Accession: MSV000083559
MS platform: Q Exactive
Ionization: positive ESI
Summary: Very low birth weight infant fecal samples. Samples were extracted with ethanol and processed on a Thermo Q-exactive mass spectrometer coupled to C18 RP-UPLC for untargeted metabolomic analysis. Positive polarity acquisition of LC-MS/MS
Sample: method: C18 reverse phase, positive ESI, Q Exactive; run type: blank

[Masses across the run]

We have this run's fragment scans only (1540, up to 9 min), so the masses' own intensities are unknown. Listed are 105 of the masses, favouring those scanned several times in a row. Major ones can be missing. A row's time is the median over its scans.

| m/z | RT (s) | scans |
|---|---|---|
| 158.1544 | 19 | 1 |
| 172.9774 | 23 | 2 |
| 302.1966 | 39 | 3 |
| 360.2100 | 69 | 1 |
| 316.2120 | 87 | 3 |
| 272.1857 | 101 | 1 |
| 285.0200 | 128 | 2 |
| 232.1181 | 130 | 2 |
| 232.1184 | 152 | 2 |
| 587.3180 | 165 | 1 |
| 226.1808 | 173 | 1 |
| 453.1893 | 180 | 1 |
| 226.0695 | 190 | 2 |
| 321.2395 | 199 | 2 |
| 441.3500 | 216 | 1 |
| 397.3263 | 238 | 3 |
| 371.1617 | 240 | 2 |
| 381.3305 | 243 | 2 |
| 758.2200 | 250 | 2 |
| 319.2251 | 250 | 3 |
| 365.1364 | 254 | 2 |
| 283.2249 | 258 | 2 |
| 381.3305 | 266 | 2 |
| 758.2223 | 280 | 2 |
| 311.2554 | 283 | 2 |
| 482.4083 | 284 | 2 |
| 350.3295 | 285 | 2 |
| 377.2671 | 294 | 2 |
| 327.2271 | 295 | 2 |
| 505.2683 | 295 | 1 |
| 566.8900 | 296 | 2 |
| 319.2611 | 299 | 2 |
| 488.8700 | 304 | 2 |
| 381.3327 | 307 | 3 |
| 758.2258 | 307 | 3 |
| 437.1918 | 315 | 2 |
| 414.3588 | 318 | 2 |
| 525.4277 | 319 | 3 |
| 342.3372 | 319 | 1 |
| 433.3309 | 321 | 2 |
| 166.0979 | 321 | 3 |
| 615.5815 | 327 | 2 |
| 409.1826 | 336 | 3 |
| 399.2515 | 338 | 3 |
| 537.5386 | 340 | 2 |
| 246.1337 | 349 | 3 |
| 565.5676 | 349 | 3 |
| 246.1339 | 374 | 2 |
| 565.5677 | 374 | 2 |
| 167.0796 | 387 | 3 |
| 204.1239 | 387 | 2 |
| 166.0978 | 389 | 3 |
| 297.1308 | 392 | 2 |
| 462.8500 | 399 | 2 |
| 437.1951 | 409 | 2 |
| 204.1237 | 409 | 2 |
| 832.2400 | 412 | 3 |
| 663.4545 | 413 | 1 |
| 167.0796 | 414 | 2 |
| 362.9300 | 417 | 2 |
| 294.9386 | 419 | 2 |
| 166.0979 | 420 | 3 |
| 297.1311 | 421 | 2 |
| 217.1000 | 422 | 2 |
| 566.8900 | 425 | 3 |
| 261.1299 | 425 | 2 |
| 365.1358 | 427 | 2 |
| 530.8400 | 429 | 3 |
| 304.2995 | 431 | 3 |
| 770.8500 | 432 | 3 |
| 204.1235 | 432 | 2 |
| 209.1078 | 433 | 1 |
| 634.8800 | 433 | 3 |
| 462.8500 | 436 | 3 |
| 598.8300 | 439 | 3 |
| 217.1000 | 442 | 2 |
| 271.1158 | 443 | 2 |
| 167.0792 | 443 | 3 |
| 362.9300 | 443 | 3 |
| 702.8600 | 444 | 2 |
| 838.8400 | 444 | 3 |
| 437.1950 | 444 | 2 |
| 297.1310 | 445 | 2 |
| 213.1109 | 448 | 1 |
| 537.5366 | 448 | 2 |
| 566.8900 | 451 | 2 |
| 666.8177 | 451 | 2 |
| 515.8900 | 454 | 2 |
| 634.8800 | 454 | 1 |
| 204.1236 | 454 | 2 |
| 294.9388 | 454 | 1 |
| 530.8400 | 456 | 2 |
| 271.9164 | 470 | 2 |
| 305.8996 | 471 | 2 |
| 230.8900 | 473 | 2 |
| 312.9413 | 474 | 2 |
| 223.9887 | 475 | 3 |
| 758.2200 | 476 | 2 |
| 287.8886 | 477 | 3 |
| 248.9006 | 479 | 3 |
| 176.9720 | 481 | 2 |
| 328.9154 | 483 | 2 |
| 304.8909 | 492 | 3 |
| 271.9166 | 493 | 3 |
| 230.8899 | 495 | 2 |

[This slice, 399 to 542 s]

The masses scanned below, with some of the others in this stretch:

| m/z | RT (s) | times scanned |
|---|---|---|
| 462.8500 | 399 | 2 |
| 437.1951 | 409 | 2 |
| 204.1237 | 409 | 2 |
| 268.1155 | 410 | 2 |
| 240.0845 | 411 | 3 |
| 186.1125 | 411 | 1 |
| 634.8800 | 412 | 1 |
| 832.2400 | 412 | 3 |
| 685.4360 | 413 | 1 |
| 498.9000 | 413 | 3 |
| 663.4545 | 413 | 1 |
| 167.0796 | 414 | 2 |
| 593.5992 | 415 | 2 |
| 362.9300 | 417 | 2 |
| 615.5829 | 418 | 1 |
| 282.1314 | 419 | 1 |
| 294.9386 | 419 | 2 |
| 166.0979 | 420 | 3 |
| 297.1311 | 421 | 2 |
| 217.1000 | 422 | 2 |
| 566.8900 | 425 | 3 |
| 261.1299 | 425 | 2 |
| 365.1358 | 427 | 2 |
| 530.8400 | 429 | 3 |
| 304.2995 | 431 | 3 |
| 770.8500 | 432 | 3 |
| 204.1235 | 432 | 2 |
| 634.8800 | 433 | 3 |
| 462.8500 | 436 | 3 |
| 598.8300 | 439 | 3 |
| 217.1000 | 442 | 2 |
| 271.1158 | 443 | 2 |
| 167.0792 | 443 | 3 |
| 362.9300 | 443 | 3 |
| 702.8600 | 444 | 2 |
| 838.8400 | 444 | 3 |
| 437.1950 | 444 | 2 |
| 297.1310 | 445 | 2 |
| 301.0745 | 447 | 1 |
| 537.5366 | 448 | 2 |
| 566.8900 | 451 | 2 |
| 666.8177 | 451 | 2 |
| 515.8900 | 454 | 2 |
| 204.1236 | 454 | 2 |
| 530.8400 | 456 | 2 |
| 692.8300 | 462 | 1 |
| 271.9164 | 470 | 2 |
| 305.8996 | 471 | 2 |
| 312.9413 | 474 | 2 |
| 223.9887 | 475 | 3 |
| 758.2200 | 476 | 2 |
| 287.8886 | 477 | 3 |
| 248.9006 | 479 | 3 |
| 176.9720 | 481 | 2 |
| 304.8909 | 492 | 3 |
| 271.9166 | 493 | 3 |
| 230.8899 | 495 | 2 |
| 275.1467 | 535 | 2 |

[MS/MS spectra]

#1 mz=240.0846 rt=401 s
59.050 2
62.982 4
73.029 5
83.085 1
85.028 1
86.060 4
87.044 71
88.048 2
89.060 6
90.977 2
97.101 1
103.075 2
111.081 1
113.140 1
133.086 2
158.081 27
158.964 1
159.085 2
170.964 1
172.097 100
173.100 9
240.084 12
Ion C9H15NNaO5+, likely [M+Na]+ of C9H15NO5; structure open. This ion alone may not settle the call. Confidence 0.77.
Fragment ions: 240.084 C9H15NNaO5+ (precursor); 172.097 C8H14NO3+ loss of CHNaO2; 158.081 C7H12NO3+ loss of C2H3NaO2; 89.060 C4H9O2+; 87.044 C4H7O2+; 86.060 C4H8NO+; 73.029 C3H5O2+

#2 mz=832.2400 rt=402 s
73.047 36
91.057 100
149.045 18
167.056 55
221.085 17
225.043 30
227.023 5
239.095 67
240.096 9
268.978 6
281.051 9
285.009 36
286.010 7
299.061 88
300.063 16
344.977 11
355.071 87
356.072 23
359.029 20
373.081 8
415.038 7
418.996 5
Reads as siloxane background ion. Confidence 0.95.

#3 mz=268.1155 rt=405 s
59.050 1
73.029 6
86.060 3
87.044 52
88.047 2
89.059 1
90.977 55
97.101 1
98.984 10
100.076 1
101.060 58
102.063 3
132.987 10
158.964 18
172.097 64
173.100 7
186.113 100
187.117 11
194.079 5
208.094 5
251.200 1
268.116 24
Fragments with one fitting formula: 101.060 C5H9O2+, 87.044 C4H7O2+, 73.029 C3H5O2+.

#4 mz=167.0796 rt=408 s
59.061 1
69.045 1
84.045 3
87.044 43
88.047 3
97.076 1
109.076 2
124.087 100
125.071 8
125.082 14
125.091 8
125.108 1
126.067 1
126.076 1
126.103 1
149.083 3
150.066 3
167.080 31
Fragments with one fitting formula: 125.082 C5H9N4+, 125.071 C6H9N2O+, 87.044 C4H7O2+.

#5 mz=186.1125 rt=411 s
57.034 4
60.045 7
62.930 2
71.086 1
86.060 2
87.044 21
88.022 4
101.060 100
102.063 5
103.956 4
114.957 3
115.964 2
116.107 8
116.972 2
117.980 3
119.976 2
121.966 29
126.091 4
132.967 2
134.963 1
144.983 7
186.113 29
Best ion formula, uncertain: C9H16NO3+. Confidence 0.63.
Fragment ions: 186.113 C9H16NO3+ (precursor); 116.107 C6H14NO+ loss of C3H2O2; 101.060 C5H9O2+ loss of C4H7NO; 87.044 C4H7O2+ loss of C5H9NO; 60.045 C2H6NO+

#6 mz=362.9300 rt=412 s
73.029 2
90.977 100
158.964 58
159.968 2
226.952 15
Reads as salt cluster ion. Confidence 0.97.

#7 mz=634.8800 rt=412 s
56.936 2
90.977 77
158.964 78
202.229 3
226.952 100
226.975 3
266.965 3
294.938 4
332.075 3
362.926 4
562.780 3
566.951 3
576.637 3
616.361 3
Reads as salt cluster ion. Confidence 0.80.

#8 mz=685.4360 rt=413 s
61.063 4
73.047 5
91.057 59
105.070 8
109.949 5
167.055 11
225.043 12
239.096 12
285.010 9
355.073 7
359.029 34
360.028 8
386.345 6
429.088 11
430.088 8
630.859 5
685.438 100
Reads as siloxane background ion. Confidence 0.95.

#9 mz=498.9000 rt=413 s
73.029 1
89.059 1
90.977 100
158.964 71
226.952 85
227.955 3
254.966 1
Reads as salt cluster ion. Confidence 0.96.

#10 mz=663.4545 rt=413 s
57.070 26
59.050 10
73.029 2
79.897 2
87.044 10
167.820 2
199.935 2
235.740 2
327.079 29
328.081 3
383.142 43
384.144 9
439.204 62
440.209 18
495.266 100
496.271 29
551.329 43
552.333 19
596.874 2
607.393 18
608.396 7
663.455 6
Level 3: C42H63O4P | [M+H]+ | Tris(2,4-di-tert-butylphenyl)phosphate or isomer | CC(C)(C)c1ccc(OP(=O)(Oc2ccc(C(C)(C)C)cc2C(C)(C)C)Oc2ccc(C(C)(C)C)cc2C(C)(C)C)c(C(C)(C)C)c1.
Fragment ions: 663.455 C42H64O4P+ (precursor); 607.393 C38H56O4P+ loss of C4H8; 551.329 C34H48O4P+; 495.266 C30H40O4P+; 439.204 C26H32O4P+; 383.142 C22H24O4P+; 327.079 C18H16O4P+

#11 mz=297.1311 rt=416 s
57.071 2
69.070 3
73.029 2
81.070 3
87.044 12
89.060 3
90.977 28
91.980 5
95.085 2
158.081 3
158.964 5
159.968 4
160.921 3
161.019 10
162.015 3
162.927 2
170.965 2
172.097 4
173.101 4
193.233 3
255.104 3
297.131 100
Best ion formula, uncertain: C13H22NaO6+. This spectrum alone may not be enough to confirm it.

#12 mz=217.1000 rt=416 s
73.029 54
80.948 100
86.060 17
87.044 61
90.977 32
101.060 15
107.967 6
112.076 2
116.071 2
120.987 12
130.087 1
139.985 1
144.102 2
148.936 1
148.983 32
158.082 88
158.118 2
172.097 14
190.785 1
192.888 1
Fragments with one fitting formula: 87.044 C4H7O2+, 86.060 C4H8NO+, 73.029 C3H5O2+.

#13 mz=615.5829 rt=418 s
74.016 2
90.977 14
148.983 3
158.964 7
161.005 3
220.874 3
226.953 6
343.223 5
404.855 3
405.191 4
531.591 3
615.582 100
Composition C38H76N2NaO2+; not identified further. This ion alone may not settle the call.

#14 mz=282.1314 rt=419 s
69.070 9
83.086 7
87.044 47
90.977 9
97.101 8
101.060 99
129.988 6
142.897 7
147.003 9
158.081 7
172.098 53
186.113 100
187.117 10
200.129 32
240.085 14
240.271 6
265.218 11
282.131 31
Losses from the precursor: C3H6 to 240.085. Fragments with one fitting formula: 172.098 C8H14NO3+, 101.060 C5H9O2+, 97.101 C7H13+, 87.044 C4H7O2+, 83.086 C6H11+, 69.070 C5H9+. Candidate ion formulas, none certain: C12H21NNaO5+ 0.12.

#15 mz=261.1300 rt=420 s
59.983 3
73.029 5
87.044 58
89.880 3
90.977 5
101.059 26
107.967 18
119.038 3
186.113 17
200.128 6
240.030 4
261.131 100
[M+Na]+ of C10H22O6; best candidate, uncertain: pentaethylene glycol, OCCOCCOCCOCCOCCO. This ion alone may not settle the call. Confidence 0.70.
Fragment ions: 261.131 C10H22NaO6+ (precursor); 101.059 C5H9O2+; 87.044 C4H7O2+; 73.029 C3H5O2+

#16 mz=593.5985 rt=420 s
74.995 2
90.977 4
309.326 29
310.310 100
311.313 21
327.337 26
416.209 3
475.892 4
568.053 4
Likely CCCCCCCCCCCCCCCCCC(=O)NCCNC(=O)CCCCCCCCCCCCCCCCC or a close isomer (C38H76N2O2, [M+H]+). Confidence 0.75. Class: Fatty Acyls.
Fragment ions: 327.337 C20H43N2O+; 310.310 C20H40NO+; 309.326 C20H41N2+

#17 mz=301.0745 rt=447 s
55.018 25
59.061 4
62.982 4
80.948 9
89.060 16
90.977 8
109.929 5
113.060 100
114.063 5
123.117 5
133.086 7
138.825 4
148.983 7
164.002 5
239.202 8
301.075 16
Best ion formula, uncertain: C18H15NaOP+. This ion alone may not settle the call. Some main peaks are unassigned, so the spectrum may be mixed.

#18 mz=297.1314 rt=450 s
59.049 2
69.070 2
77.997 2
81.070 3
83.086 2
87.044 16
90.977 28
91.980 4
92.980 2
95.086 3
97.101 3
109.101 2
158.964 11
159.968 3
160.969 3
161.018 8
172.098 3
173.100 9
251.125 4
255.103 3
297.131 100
Losses from the precursor: CH2O2 to 251.125. Fragments with one fitting formula: 172.098 C8H14NO3+, 109.101 C8H13+, 97.101 C7H13+, 95.086 C7H11+, 87.044 C4H7O2+, 83.086 C6H11+, 81.070 C6H9+, 69.070 C5H9+, 59.049 C3H7O+.

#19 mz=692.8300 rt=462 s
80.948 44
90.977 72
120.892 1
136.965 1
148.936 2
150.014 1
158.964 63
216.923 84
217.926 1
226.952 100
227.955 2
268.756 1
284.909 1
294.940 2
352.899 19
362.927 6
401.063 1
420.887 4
Reads as inorganic or metal-containing ion. Confidence 0.80.

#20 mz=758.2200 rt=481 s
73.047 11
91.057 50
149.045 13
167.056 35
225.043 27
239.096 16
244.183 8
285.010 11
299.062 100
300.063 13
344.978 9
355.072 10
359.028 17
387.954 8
Reads as siloxane background ion. Confidence 0.95.

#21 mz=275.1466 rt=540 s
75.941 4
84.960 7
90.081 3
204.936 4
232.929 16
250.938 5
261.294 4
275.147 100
Composition C11H24NaO6+; not identified further. This ion alone may not settle the call.

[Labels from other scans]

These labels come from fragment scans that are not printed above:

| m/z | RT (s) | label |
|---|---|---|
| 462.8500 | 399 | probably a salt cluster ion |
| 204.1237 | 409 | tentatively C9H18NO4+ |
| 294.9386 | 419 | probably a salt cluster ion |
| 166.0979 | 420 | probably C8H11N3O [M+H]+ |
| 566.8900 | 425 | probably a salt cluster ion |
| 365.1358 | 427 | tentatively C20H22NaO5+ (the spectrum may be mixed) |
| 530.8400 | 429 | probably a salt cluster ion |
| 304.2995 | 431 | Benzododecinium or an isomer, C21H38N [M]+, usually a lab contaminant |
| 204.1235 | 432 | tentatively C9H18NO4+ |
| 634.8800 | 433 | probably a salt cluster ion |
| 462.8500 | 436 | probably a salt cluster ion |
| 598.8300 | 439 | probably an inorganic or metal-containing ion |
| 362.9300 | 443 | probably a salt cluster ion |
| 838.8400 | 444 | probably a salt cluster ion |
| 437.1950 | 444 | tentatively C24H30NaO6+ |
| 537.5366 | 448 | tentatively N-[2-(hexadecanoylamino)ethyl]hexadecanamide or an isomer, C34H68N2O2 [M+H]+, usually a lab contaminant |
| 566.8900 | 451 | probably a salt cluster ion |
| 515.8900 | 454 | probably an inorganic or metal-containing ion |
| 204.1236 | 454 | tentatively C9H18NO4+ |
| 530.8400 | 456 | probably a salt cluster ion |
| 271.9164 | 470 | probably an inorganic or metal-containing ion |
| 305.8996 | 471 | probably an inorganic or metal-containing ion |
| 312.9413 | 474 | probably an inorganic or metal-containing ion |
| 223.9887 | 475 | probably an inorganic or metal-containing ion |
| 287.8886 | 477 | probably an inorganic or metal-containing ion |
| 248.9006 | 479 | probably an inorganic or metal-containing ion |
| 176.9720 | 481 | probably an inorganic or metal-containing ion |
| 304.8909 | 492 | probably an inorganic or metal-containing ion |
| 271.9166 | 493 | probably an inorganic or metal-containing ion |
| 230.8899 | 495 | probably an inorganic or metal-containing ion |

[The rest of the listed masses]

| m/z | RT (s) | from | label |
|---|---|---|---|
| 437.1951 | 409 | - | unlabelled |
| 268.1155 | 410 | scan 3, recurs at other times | unlabelled (perhaps background, or a peak's tail) |
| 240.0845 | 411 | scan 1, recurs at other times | probably C9H15NO5 [M+Na]+ (perhaps background, or a peak's tail) |
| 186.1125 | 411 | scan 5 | tentatively C9H16NO3+ |
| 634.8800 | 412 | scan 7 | probably a salt cluster ion |
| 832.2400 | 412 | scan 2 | probably a siloxane background ion |
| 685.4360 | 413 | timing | probably [M+Na]+ of the molecule that gives 663.4545 (tentatively Tris(2,4-di-tert-butylphenyl)phosphate or an isomer), usually a lab contaminant |
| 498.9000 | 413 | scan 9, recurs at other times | probably a salt cluster ion (perhaps background, or a peak's tail) |
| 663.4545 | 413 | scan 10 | tentatively Tris(2,4-di-tert-butylphenyl)phosphate or an isomer, C42H63O4P [M+H]+, usually a lab contaminant |
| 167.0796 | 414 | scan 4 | unlabelled |
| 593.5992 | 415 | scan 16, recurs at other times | likely CCCCCCCCCCCCCCCCCC(=O)NCCNC(=O)CCCCCCCCCCCCCCCCC or an isomer, C38H76N2O2 [M+H]+, usually a lab contaminant (perhaps background, or a peak's tail) |
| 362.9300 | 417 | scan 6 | probably a salt cluster ion |
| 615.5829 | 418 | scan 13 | probably C38H76N2NaO2+ |
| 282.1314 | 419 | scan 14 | unlabelled |
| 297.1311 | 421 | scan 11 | tentatively C13H22NaO6+ |
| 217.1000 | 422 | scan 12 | unlabelled |
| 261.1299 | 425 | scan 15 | tentatively pentaethylene glycol, C10H22O6 [M+Na]+, usually a lab contaminant |
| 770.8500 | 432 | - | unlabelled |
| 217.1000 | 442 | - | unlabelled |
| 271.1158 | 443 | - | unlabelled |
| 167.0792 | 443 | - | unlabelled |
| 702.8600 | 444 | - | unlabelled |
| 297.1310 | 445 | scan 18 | unlabelled |
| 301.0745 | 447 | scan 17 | tentatively C18H15NaOP+ (the spectrum may be mixed) |
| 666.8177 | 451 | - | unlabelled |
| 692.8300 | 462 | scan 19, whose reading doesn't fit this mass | unlabelled |
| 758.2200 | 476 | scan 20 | probably a siloxane background ion |
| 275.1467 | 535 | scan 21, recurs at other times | probably C11H24NaO6+ (perhaps background, or a peak's tail) |

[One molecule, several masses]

- At 413 s, 2 masses probably come from one molecule, tentatively Tris(2,4-di-tert-butylphenyl)phosphate or an isomer (C42H63O4P), usually a lab contaminant: 663.4545 [M+H]+ and 685.4360 [M+Na]+.